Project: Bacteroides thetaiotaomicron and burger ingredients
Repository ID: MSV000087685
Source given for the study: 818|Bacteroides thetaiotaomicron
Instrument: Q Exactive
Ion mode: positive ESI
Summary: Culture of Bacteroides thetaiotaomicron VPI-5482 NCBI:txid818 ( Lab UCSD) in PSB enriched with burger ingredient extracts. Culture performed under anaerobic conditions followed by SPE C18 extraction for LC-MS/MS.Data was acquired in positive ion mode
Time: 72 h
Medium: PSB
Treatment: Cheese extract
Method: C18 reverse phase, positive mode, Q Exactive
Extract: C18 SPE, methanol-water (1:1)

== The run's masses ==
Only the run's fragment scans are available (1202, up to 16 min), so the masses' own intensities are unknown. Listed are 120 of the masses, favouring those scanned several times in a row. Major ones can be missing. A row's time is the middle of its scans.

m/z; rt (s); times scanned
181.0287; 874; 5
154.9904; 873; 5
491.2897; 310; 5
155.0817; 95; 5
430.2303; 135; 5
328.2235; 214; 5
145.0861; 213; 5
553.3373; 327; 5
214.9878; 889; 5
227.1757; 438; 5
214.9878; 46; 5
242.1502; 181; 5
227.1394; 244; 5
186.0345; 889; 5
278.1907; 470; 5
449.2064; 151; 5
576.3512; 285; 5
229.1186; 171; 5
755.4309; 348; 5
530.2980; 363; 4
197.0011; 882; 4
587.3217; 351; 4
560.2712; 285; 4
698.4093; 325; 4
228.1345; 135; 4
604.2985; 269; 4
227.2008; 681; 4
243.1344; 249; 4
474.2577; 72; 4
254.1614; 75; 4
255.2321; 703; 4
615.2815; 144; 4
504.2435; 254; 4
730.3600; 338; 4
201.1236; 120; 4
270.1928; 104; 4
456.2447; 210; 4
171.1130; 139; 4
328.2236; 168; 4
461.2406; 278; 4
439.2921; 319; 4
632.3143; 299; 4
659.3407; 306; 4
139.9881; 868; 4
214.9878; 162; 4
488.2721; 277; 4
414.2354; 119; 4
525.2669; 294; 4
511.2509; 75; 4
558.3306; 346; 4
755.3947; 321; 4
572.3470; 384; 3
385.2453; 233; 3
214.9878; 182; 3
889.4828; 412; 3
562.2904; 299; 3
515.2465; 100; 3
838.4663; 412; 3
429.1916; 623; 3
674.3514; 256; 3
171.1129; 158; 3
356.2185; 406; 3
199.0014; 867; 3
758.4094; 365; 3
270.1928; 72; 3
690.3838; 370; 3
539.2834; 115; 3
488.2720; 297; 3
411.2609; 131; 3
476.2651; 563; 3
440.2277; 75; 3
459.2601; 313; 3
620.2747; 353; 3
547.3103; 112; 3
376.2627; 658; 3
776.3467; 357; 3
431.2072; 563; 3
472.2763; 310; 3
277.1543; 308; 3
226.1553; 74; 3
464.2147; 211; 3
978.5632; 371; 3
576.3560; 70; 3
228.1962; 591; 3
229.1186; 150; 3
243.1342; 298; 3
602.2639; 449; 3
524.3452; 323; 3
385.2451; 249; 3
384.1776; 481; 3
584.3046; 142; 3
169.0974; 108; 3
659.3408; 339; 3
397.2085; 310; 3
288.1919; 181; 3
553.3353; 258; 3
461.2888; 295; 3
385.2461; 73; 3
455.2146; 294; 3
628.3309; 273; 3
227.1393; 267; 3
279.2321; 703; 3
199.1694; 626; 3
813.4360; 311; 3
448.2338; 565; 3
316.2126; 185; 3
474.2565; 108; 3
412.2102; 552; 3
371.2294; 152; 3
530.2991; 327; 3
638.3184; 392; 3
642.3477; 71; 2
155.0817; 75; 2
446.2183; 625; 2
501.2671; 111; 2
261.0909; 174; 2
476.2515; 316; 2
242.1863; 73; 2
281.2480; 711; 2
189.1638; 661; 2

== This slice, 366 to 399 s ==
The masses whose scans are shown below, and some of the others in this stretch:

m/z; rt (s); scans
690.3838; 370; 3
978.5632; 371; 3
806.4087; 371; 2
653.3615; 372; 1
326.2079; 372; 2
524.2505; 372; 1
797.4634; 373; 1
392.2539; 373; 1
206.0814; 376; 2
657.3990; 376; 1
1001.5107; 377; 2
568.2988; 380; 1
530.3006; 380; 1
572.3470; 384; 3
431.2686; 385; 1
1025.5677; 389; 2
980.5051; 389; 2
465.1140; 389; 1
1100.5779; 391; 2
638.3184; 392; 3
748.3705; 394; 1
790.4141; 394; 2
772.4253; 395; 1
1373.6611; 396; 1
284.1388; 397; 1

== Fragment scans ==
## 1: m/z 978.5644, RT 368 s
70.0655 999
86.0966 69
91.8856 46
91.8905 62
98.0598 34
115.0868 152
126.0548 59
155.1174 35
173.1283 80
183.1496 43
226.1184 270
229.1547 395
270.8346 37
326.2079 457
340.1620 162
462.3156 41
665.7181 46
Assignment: Best ion formula, uncertain: C45H76N11O13+. Confidence 0.59.
Fragment ions:
  70.0655: C4H8N+
  86.0966: C5H12N+
  115.0868: C5H11N2O+
  126.0548: C6H8NO2+
  173.1283: C8H17N2O2+
  183.1496: C10H19N2O+
  226.1184: C10H16N3O3+
  229.1547: C11H21N2O3+
  326.2079: C16H28N3O4+
  340.1620: C14H22N5O5+

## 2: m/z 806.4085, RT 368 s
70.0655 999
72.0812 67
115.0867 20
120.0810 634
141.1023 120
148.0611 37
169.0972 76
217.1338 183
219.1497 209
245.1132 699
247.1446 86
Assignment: Likely CC(NC(=O)C(NC(=O)C(N)Cc1ccccc1)C(C)C)C(=O)N1CCCC1C(=O)NC(Cc1ccccc1)C(=O)N1CCCC1C(=O)NC(CCC(=O)O)C(=O)O or a close isomer (C41H55N7O10, [M+H]+). Confidence 0.74.
Fragment ions:
  70.0655: C4H8N+
  72.0812: C4H10N+
  120.0810: C8H10N+
  141.1023: C7H13N2O+
  169.0972: C8H13N2O2+
  217.1338: C13H17N2O+
  219.1497: C13H19N2O+
  245.1132: C10H17N2O5+
  247.1446: C14H19N2O2+

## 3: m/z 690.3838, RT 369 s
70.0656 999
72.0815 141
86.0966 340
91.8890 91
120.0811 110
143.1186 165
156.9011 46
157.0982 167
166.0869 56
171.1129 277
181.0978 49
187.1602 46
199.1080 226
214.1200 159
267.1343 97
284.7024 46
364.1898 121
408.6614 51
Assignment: Fragments with one fitting formula: 171.1129 C8H15N2O2+, 166.0869 C9H12NO2+, 143.1186 C7H15N2O+, 120.0811 C8H10N+, 86.0966 C5H12N+, 70.0656 C4H8N+. Often a marker: 86.0966 (leucine or isoleucine immonium), 70.0656 (proline immonium); isomers are possible.

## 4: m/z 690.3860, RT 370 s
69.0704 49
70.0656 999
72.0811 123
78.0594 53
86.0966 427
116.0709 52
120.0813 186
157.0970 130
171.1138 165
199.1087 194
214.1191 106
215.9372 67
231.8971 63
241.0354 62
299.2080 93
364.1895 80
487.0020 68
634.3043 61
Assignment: Fragments with one fitting formula: 157.0970 C7H13N2O2+, 120.0813 C8H10N+, 116.0709 C5H10NO2+, 86.0966 C5H12N+, 72.0811 C4H10N+, 70.0656 C4H8N+. Often a marker: 120.0813 (phenylalanine immonium), 86.0966 (leucine or isoleucine immonium), 70.0656 (proline immonium); isomers are possible.

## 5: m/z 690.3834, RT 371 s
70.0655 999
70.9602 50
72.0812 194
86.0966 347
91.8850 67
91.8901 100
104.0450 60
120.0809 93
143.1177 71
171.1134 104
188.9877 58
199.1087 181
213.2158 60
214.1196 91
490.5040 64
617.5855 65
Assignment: Best ion formula, uncertain: C33H52N7O9+. Confidence 0.58.
Fragment ions:
  70.0655: C4H8N+
  72.0812: C4H10N+
  86.0966: C5H12N+
  120.0809: C8H10N+
  143.1177: C7H15N2O+
  171.1134: C8H15N2O2+
  199.1087: C9H15N2O3+
  214.1196: C9H16N3O3+

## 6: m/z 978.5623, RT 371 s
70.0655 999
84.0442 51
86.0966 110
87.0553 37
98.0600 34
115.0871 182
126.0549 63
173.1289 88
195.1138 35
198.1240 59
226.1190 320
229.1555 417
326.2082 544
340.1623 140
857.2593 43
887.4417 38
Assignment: Best ion formula, uncertain: C45H76N11O13+. Confidence 0.59.
Fragment ions:
  70.0655: C4H8N+
  84.0442: C4H6NO+
  86.0966: C5H12N+
  115.0871: C5H11N2O+
  126.0549: C6H8NO2+
  173.1289: C8H17N2O2+
  198.1240: C9H16N3O2+
  226.1190: C10H16N3O3+
  229.1555: C11H21N2O3+

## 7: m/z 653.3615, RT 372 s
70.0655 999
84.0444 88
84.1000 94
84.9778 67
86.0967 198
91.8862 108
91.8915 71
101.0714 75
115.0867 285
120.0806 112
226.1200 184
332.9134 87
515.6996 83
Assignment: Likely formula C29H48N8O9 ([M+H]+, ion C29H49N8O9+). A better scan would help confirm this. Confidence 0.81.
Fragment ions:
  70.0655: C4H8N+
  84.0444: C4H6NO+
  86.0967: C5H12N+
  101.0714: C4H9N2O+
  115.0867: C5H11N2O+
  120.0806: C8H10N+
  226.1200: C12H18O4+•

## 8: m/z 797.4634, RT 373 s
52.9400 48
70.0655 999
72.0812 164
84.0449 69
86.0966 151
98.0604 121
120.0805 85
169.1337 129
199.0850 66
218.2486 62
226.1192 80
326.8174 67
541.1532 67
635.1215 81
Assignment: Fragments with one fitting formula: 169.1337 C9H17N2O+, 120.0805 C8H10N+, 98.0604 C5H8NO+, 86.0966 C5H12N+, 84.0449 C4H6NO+, 72.0812 C4H10N+, 70.0655 C4H8N+. Often a marker: 86.0966 (leucine or isoleucine immonium), 70.0655 (proline immonium); isomers are possible.

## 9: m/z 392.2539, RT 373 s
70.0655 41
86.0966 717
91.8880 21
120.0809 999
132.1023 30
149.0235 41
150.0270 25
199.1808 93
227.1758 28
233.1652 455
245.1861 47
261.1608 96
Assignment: Likely formula C21H33N3O4 ([M+H]+, ion C21H34N3O4+). Confidence 1.00.
Chance of each structure for C21H33N3O4 [M+H]+:
  9% Ile-Phe-Ile, CCC(C)C(N)C(=O)NC(Cc1ccccc1)C(=O)NC(C(=O)O)C(C)CC
  7% Leu-Phe-Ile, CCC(C)C(NC(=O)C(Cc1ccccc1)NC(=O)C(N)CC(C)C)C(=O)O
  5% Leu-Phe-Leu, CC(C)CC(N)C(=O)NC(Cc1ccccc1)C(=O)NC(CC(C)C)C(=O)O
  3% Ile-Phe-Leu, CCC(C)C(N)C(=O)NC(Cc1ccccc1)C(=O)NC(CC(C)C)C(=O)O
  76% none of these
Fragment ions:
  70.0655: C4H8N+
  86.0966: C5H12N+
  120.0809: C8H10N+
  149.0235: C8H5O3+
  199.1808: C11H23N2O+
  233.1652: C14H21N2O+
  245.1861: C12H25N2O3+
  261.1608: C15H21N2O2+

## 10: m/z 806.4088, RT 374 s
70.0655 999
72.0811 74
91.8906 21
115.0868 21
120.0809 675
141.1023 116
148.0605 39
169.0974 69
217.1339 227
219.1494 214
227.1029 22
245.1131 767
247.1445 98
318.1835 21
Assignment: Likely CC(NC(=O)C(NC(=O)C(N)Cc1ccccc1)C(C)C)C(=O)N1CCCC1C(=O)NC(Cc1ccccc1)C(=O)N1CCCC1C(=O)NC(CCC(=O)O)C(=O)O or a close isomer (C41H55N7O10, [M+H]+). Confidence 0.74. Likely class: Carboxylic acids and derivatives.
Fragment ions:
  70.0655: C4H8N+
  72.0811: C4H10N+
  120.0809: C8H10N+
  141.1023: C7H13N2O+
  169.0974: C8H13N2O2+
  217.1339: C13H17N2O+
  219.1494: C13H19N2O+
  245.1131: C10H17N2O5+
  247.1445: C14H19N2O2+

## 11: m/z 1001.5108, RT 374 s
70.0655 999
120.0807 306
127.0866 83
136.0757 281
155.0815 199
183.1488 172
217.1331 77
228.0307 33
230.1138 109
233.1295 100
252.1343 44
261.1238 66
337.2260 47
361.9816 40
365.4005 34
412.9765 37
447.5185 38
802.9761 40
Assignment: [M+H]+ of C50H68N10O12; a weak lead is CCC(C)C(NC(=O)C1CCCN1C(=O)CNC(=O)C1CCCN1C(=O)C(Cc1ccccc1)NC(=O)C1CCCN1C(=O)C(N)Cc1ccc(O)cc1)C(=O)N1CCCC1C(=O)NC(CC(N)=O)C(=O)O or something close to it. Confidence 0.51.
Chance of each structure for C50H68N10O12 [M+H]+:
  41% CCC(C)C(NC(=O)C1CCCN1C(=O)CNC(=O)C1CCCN1C(=O)C(Cc1ccccc1)NC(=O)C1CCCN1C(=O)C(N)Cc1ccc(O)cc1)C(=O)N1CCCC1C(=O)NC(CC(N)=O)C(=O)O
  59% none of these
Fragment ions:
  70.0655: C4H8N+
  120.0807: C8H10N+
  127.0866: C6H11N2O+
  136.0757: C8H10NO+
  155.0815: C7H11N2O2+
  183.1488: C10H19N2O+
  217.1331: C13H17N2O+
  230.1138: C9H16N3O4+
  233.1295: C13H17N2O2+
  252.1343: C12H18N3O3+
  261.1238: C14H17N2O3+

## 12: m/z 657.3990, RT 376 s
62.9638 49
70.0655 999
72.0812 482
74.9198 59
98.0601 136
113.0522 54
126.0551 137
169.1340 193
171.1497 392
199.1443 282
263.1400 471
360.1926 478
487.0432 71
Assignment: [M+H]+ of C34H52N6O7; a weak lead is CC(C)C(N)C(=O)NC(C(=O)NC(C(=O)N1CCCC1C(=O)N1CCCC1C(=O)NC(Cc1ccccc1)C(=O)O)C(C)C)C(C)C or something close to it. Confidence 0.66.
Fragment ions:
  70.0655: C4H8N+
  72.0812: C4H10N+
  98.0601: C5H8NO+
  126.0551: C6H8NO2+
  169.1340: C9H17N2O+
  171.1497: C9H19N2O+
  199.1443: C10H19N2O2+
  263.1400: C14H19N2O3+
  360.1926: C19H26N3O4+

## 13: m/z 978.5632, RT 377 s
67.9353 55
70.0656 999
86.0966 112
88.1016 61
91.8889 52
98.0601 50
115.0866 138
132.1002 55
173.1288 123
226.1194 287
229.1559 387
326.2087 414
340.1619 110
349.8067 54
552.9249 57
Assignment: Best ion formula, uncertain: C45H76N11O13+. Confidence 0.59.
Fragment ions:
  70.0656: C4H8N+
  86.0966: C5H12N+
  98.0601: C5H8NO+
  115.0866: C5H11N2O+
  173.1288: C8H17N2O2+
  226.1194: C10H16N3O3+
  229.1559: C11H21N2O3+
  340.1619: C14H22N5O5+

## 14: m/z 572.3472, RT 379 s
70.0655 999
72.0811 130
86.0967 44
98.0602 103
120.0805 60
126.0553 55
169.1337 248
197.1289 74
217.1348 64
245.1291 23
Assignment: [M+H]+ of C30H45N5O6; a weak lead is CC(C)CC(NC(=O)C(Cc1ccccc1)NC(=O)C1CCCN1C(=O)C1CCCN1C(=O)C(N)C(C)C)C(=O)O or something close to it. Confidence 0.55. Likely class: Polypeptides.
Fragment ions:
  70.0655: C4H8N+
  72.0811: C4H10N+
  86.0967: C5H12N+
  98.0602: C5H8NO+
  120.0805: C8H10N+
  126.0553: C6H8NO2+
  169.1337: C9H17N2O+
  197.1289: C10H17N2O2+

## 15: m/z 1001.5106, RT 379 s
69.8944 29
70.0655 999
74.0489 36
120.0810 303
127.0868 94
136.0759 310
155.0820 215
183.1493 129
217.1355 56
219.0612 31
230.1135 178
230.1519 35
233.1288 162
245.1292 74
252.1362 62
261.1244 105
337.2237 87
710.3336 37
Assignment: [M+H]+ of C50H68N10O12; a weak lead is CCC(C)C(NC(=O)C1CCCN1C(=O)CNC(=O)C1CCCN1C(=O)C(Cc1ccccc1)NC(=O)C1CCCN1C(=O)C(N)Cc1ccc(O)cc1)C(=O)N1CCCC1C(=O)NC(CC(N)=O)C(=O)O or something close to it. Confidence 0.51.
Chance of each structure for C50H68N10O12 [M+H]+:
  41% CCC(C)C(NC(=O)C1CCCN1C(=O)CNC(=O)C1CCCN1C(=O)C(Cc1ccccc1)NC(=O)C1CCCN1C(=O)C(N)Cc1ccc(O)cc1)C(=O)N1CCCC1C(=O)NC(CC(N)=O)C(=O)O
  59% none of these
Fragment ions:
  70.0655: C4H8N+
  120.0810: C8H10N+
  127.0868: C6H11N2O+
  136.0759: C8H10NO+
  155.0820: C7H11N2O2+
  183.1493: C10H19N2O+
  230.1135: C9H16N3O4+
  233.1288: C13H17N2O2+
  245.1292: C14H17N2O2+
  261.1244: C14H17N2O3+
  337.2237: C17H29N4O3+

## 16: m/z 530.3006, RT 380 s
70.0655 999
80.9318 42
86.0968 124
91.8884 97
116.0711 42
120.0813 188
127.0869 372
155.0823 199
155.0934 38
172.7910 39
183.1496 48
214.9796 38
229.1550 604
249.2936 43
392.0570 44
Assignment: [M+H]+ of C27H39N5O6; a weak lead is CCC(C)C(NC(=O)C1CCCN1C(=O)CNC(=O)C1CCCN1C(=O)C(N)Cc1ccccc1)C(=O)O or something close to it. Confidence 0.52.
Chance of each structure for C27H39N5O6 [M+H]+:
  40% CCC(C)C(NC(=O)C1CCCN1C(=O)CNC(=O)C1CCCN1C(=O)C(N)Cc1ccccc1)C(=O)O
  4% CC(C)CC(NC(=O)C1CCCN1C(=O)CNC(=O)C1CCCN1C(=O)C(N)Cc1ccccc1)C(=O)O (in silico)
  56% none of these
Fragment ions:
  70.0655: C4H8N+
  86.0968: C5H12N+
  116.0711: C5H10NO2+
  120.0813: C8H10N+
  127.0869: C6H11N2O+
  155.0823: C7H11N2O2+
  183.1496: C10H19N2O+
  229.1550: C11H21N2O3+

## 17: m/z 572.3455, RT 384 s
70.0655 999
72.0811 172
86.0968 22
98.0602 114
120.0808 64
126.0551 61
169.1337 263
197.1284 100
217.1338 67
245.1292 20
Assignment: [M+H]+ of C30H45N5O6; a weak lead is CC(C)CC(NC(=O)C(Cc1ccccc1)NC(=O)C1CCCN1C(=O)C1CCCN1C(=O)C(N)C(C)C)C(=O)O or something close to it. Confidence 0.52.
Chance of each structure for C30H45N5O6 [M+H]+:
  24% CC(C)CC(NC(=O)C(Cc1ccccc1)NC(=O)C1CCCN1C(=O)C1CCCN1C(=O)C(N)C(C)C)C(=O)O
  6% CCC(C)C(NC(=O)C(Cc1ccccc1)NC(=O)C1CCCN1C(=O)C1CCCN1C(=O)C(N)C(C)C)C(=O)O (in silico)
  70% none of these
Fragment ions:
  70.0655: C4H8N+
  72.0811: C4H10N+
  98.0602: C5H8NO+
  120.0808: C8H10N+
  126.0551: C6H8NO2+
  169.1337: C9H17N2O+
  197.1284: C10H17N2O2+
  217.1338: C13H17N2O+

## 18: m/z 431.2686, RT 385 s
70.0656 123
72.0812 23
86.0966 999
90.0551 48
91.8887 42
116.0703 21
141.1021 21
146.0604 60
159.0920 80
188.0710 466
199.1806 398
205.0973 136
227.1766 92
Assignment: Tentative formulas, best first: C28H35N2O2+ 0.12. Fragments with one fitting formula: 159.0920 C10H11N2+, 86.0966 C5H12N+, 70.0656 C4H8N+. Often a marker: 86.0966 (leucine or isoleucine immonium); isomers are possible.

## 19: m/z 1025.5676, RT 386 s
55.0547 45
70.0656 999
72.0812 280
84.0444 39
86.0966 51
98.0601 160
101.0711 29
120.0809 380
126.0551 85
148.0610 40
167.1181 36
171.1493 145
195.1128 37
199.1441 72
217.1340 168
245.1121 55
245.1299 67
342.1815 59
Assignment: Best ion formula, uncertain: C50H77N10O13+. Confidence 0.75.
Fragment ions:
  55.0547: C4H7+
  70.0656: C4H8N+
  72.0812: C4H10N+
  86.0966: C5H12N+
  98.0601: C5H8NO+
  120.0809: C8H10N+
  126.0551: C6H8NO2+
  171.1493: C9H19N2O+
  199.1441: C10H19N2O2+
  217.1340: C13H17N2O+
  342.1815: C19H24N3O3+

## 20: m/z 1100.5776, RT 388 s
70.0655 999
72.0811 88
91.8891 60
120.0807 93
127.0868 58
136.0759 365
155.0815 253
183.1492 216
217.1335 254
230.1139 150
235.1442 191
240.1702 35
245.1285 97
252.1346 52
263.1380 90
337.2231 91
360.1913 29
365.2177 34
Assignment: [M+H]+ of C55H77N11O13; a weak lead is CCC(C)C(NC(=O)C1CCCN1C(=O)CNC(=O)C1CCCN1C(=O)C(Cc1ccccc1)NC(=O)C1CCCN1C(=O)C(Cc1ccc(O)cc1)NC(=O)C(N)C(C)C)C(=O)N1CCCC1C(=O)NC(CC(N)=O)C(=O)O or something close to it. Confidence 0.55.
Fragment ions:
  70.0655: C4H8N+
  72.0811: C4H10N+
  120.0807: C8H10N+
  127.0868: C6H11N2O+
  136.0759: C8H10NO+
  155.0815: C7H11N2O2+
  183.1492: C10H19N2O+
  217.1335: C13H17N2O+
  230.1139: C9H16N3O4+
  235.1442: C13H19N2O2+
  245.1285: C14H17N2O2+
  252.1346: C12H18N3O3+

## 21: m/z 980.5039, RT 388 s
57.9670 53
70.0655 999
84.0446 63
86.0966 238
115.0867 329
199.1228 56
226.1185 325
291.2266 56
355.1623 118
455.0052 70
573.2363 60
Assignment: Fragments with one fitting formula: 115.0867 C5H11N2O+, 86.0966 C5H12N+, 84.0446 C4H6NO+, 70.0655 C4H8N+. Often a marker: 86.0966 (leucine or isoleucine immonium), 70.0655 (proline immonium); isomers are possible.

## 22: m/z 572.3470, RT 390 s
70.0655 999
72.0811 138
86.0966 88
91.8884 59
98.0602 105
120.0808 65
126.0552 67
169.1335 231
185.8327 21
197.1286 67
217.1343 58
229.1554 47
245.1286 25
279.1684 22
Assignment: [M+H]+ of C30H45N5O6; a weak lead is CC(C)CC(NC(=O)C(Cc1ccccc1)NC(=O)C1CCCN1C(=O)C1CCCN1C(=O)C(N)C(C)C)C(=O)O or something close to it. Confidence 0.54.
Fragment ions:
  70.0655: C4H8N+
  72.0811: C4H10N+
  86.0966: C5H12N+
  98.0602: C5H8NO+
  120.0808: C8H10N+
  126.0552: C6H8NO2+
  169.1335: C9H17N2O+
  197.1286: C10H17N2O2+
  217.1343: C13H17N2O+
  229.1554: C11H21N2O3+

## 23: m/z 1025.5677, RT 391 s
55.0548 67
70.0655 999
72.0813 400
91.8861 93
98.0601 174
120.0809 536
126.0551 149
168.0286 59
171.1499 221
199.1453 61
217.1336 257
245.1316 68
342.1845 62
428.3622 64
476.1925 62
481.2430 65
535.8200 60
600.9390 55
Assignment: Best ion formula, uncertain: C50H77N10O13+. A better scan would help confirm this. Confidence 0.74.
Fragment ions:
  55.0548: C4H7+
  70.0655: C4H8N+
  72.0813: C4H10N+
  98.0601: C5H8NO+
  120.0809: C8H10N+
  126.0551: C6H8NO2+
  168.0286: C7H6NO4+
  171.1499: C9H19N2O+
  199.1453: C10H19N2O2+
  217.1336: C13H17N2O+

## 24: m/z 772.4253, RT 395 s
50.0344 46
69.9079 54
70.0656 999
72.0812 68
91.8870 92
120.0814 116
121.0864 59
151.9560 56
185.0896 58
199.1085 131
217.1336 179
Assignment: The ion is C38H58N7O10+. Confidence 0.95.
Fragment ions:
  70.0656: C4H8N+
  72.0812: C4H10N+
  120.0814: C8H10N+
  121.0864: C5H13O3+
  199.1085: C9H15N2O3+
  217.1336: C13H17N2O+

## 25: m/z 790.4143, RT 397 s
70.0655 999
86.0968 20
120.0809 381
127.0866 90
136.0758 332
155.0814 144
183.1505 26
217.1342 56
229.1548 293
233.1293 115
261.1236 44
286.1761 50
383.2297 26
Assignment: [M+H]+ of C41H55N7O9; a weak lead is CCC(C)C(NC(=O)C1CCCN1C(=O)CNC(=O)C1CCCN1C(=O)C(Cc1ccccc1)NC(=O)C1CCCN1C(=O)C(N)Cc1ccc(O)cc1)C(=O)O or something close to it. Confidence 0.70.
Fragment ions:
  70.0655: C4H8N+
  120.0809: C8H10N+
  127.0866: C6H11N2O+
  136.0758: C8H10NO+
  155.0814: C7H11N2O2+
  217.1342: C13H17N2O+
  229.1548: C11H21N2O3+
  233.1293: C13H17N2O2+
  261.1236: C14H17N2O3+
  286.1761: C13H24N3O4+

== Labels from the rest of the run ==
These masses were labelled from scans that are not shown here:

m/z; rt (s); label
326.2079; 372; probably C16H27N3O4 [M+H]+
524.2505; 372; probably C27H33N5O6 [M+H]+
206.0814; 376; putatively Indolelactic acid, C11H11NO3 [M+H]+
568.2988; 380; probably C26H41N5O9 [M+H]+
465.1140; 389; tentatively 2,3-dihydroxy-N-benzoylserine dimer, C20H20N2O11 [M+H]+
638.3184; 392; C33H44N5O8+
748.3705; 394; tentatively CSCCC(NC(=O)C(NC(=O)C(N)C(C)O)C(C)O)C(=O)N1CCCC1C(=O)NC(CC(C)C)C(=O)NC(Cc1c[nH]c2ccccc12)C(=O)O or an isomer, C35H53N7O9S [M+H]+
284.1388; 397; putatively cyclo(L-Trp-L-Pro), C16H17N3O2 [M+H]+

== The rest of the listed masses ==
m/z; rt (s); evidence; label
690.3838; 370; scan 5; tentatively C33H52N7O9+
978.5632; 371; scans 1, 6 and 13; tentatively C45H76N11O13+
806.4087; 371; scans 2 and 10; likely CC(NC(=O)C(NC(=O)C(N)Cc1ccccc1)C(C)C)C(=O)N1CCCC1C(=O)NC(Cc1ccccc1)C(=O)N1CCCC1C(=O)NC(CCC(=O)O)C(=O)O or an isomer, C41H55N7O10 [M+H]+
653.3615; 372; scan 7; probably C29H48N8O9 [M+H]+
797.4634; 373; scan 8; unassigned
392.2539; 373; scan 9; probably C21H33N3O4 [M+H]+
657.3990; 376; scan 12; tentatively CC(C)C(N)C(=O)NC(C(=O)NC(C(=O)N1CCCC1C(=O)N1CCCC1C(=O)NC(Cc1ccccc1)C(=O)O)C(C)C)C(C)C or an isomer, C34H52N6O7 [M+H]+
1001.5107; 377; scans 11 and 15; tentatively CCC(C)C(NC(=O)C1CCCN1C(=O)CNC(=O)C1CCCN1C(=O)C(Cc1ccccc1)NC(=O)C1CCCN1C(=O)C(N)Cc1ccc(O)cc1)C(=O)N1CCCC1C(=O)NC(CC(N)=O)C(=O)O or an isomer, C50H68N10O12 [M+H]+
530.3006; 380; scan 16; tentatively CCC(C)C(NC(=O)C1CCCN1C(=O)CNC(=O)C1CCCN1C(=O)C(N)Cc1ccccc1)C(=O)O or an isomer, C27H39N5O6 [M+H]+
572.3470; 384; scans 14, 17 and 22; tentatively CC(C)CC(NC(=O)C(Cc1ccccc1)NC(=O)C1CCCN1C(=O)C1CCCN1C(=O)C(N)C(C)C)C(=O)O or an isomer, C30H45N5O6 [M+H]+
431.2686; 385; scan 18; unassigned
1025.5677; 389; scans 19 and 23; tentatively C50H77N10O13+
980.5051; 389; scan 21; unassigned
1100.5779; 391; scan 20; tentatively CCC(C)C(NC(=O)C1CCCN1C(=O)CNC(=O)C1CCCN1C(=O)C(Cc1ccccc1)NC(=O)C1CCCN1C(=O)C(Cc1ccc(O)cc1)NC(=O)C(N)C(C)C)C(=O)N1CCCC1C(=O)NC(CC(N)=O)C(=O)O or an isomer, C55H77N11O13 [M+H]+
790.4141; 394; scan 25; tentatively CCC(C)C(NC(=O)C1CCCN1C(=O)CNC(=O)C1CCCN1C(=O)C(Cc1ccccc1)NC(=O)C1CCCN1C(=O)C(N)Cc1ccc(O)cc1)C(=O)O or an isomer, C41H55N7O9 [M+H]+
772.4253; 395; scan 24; C38H58N7O10+
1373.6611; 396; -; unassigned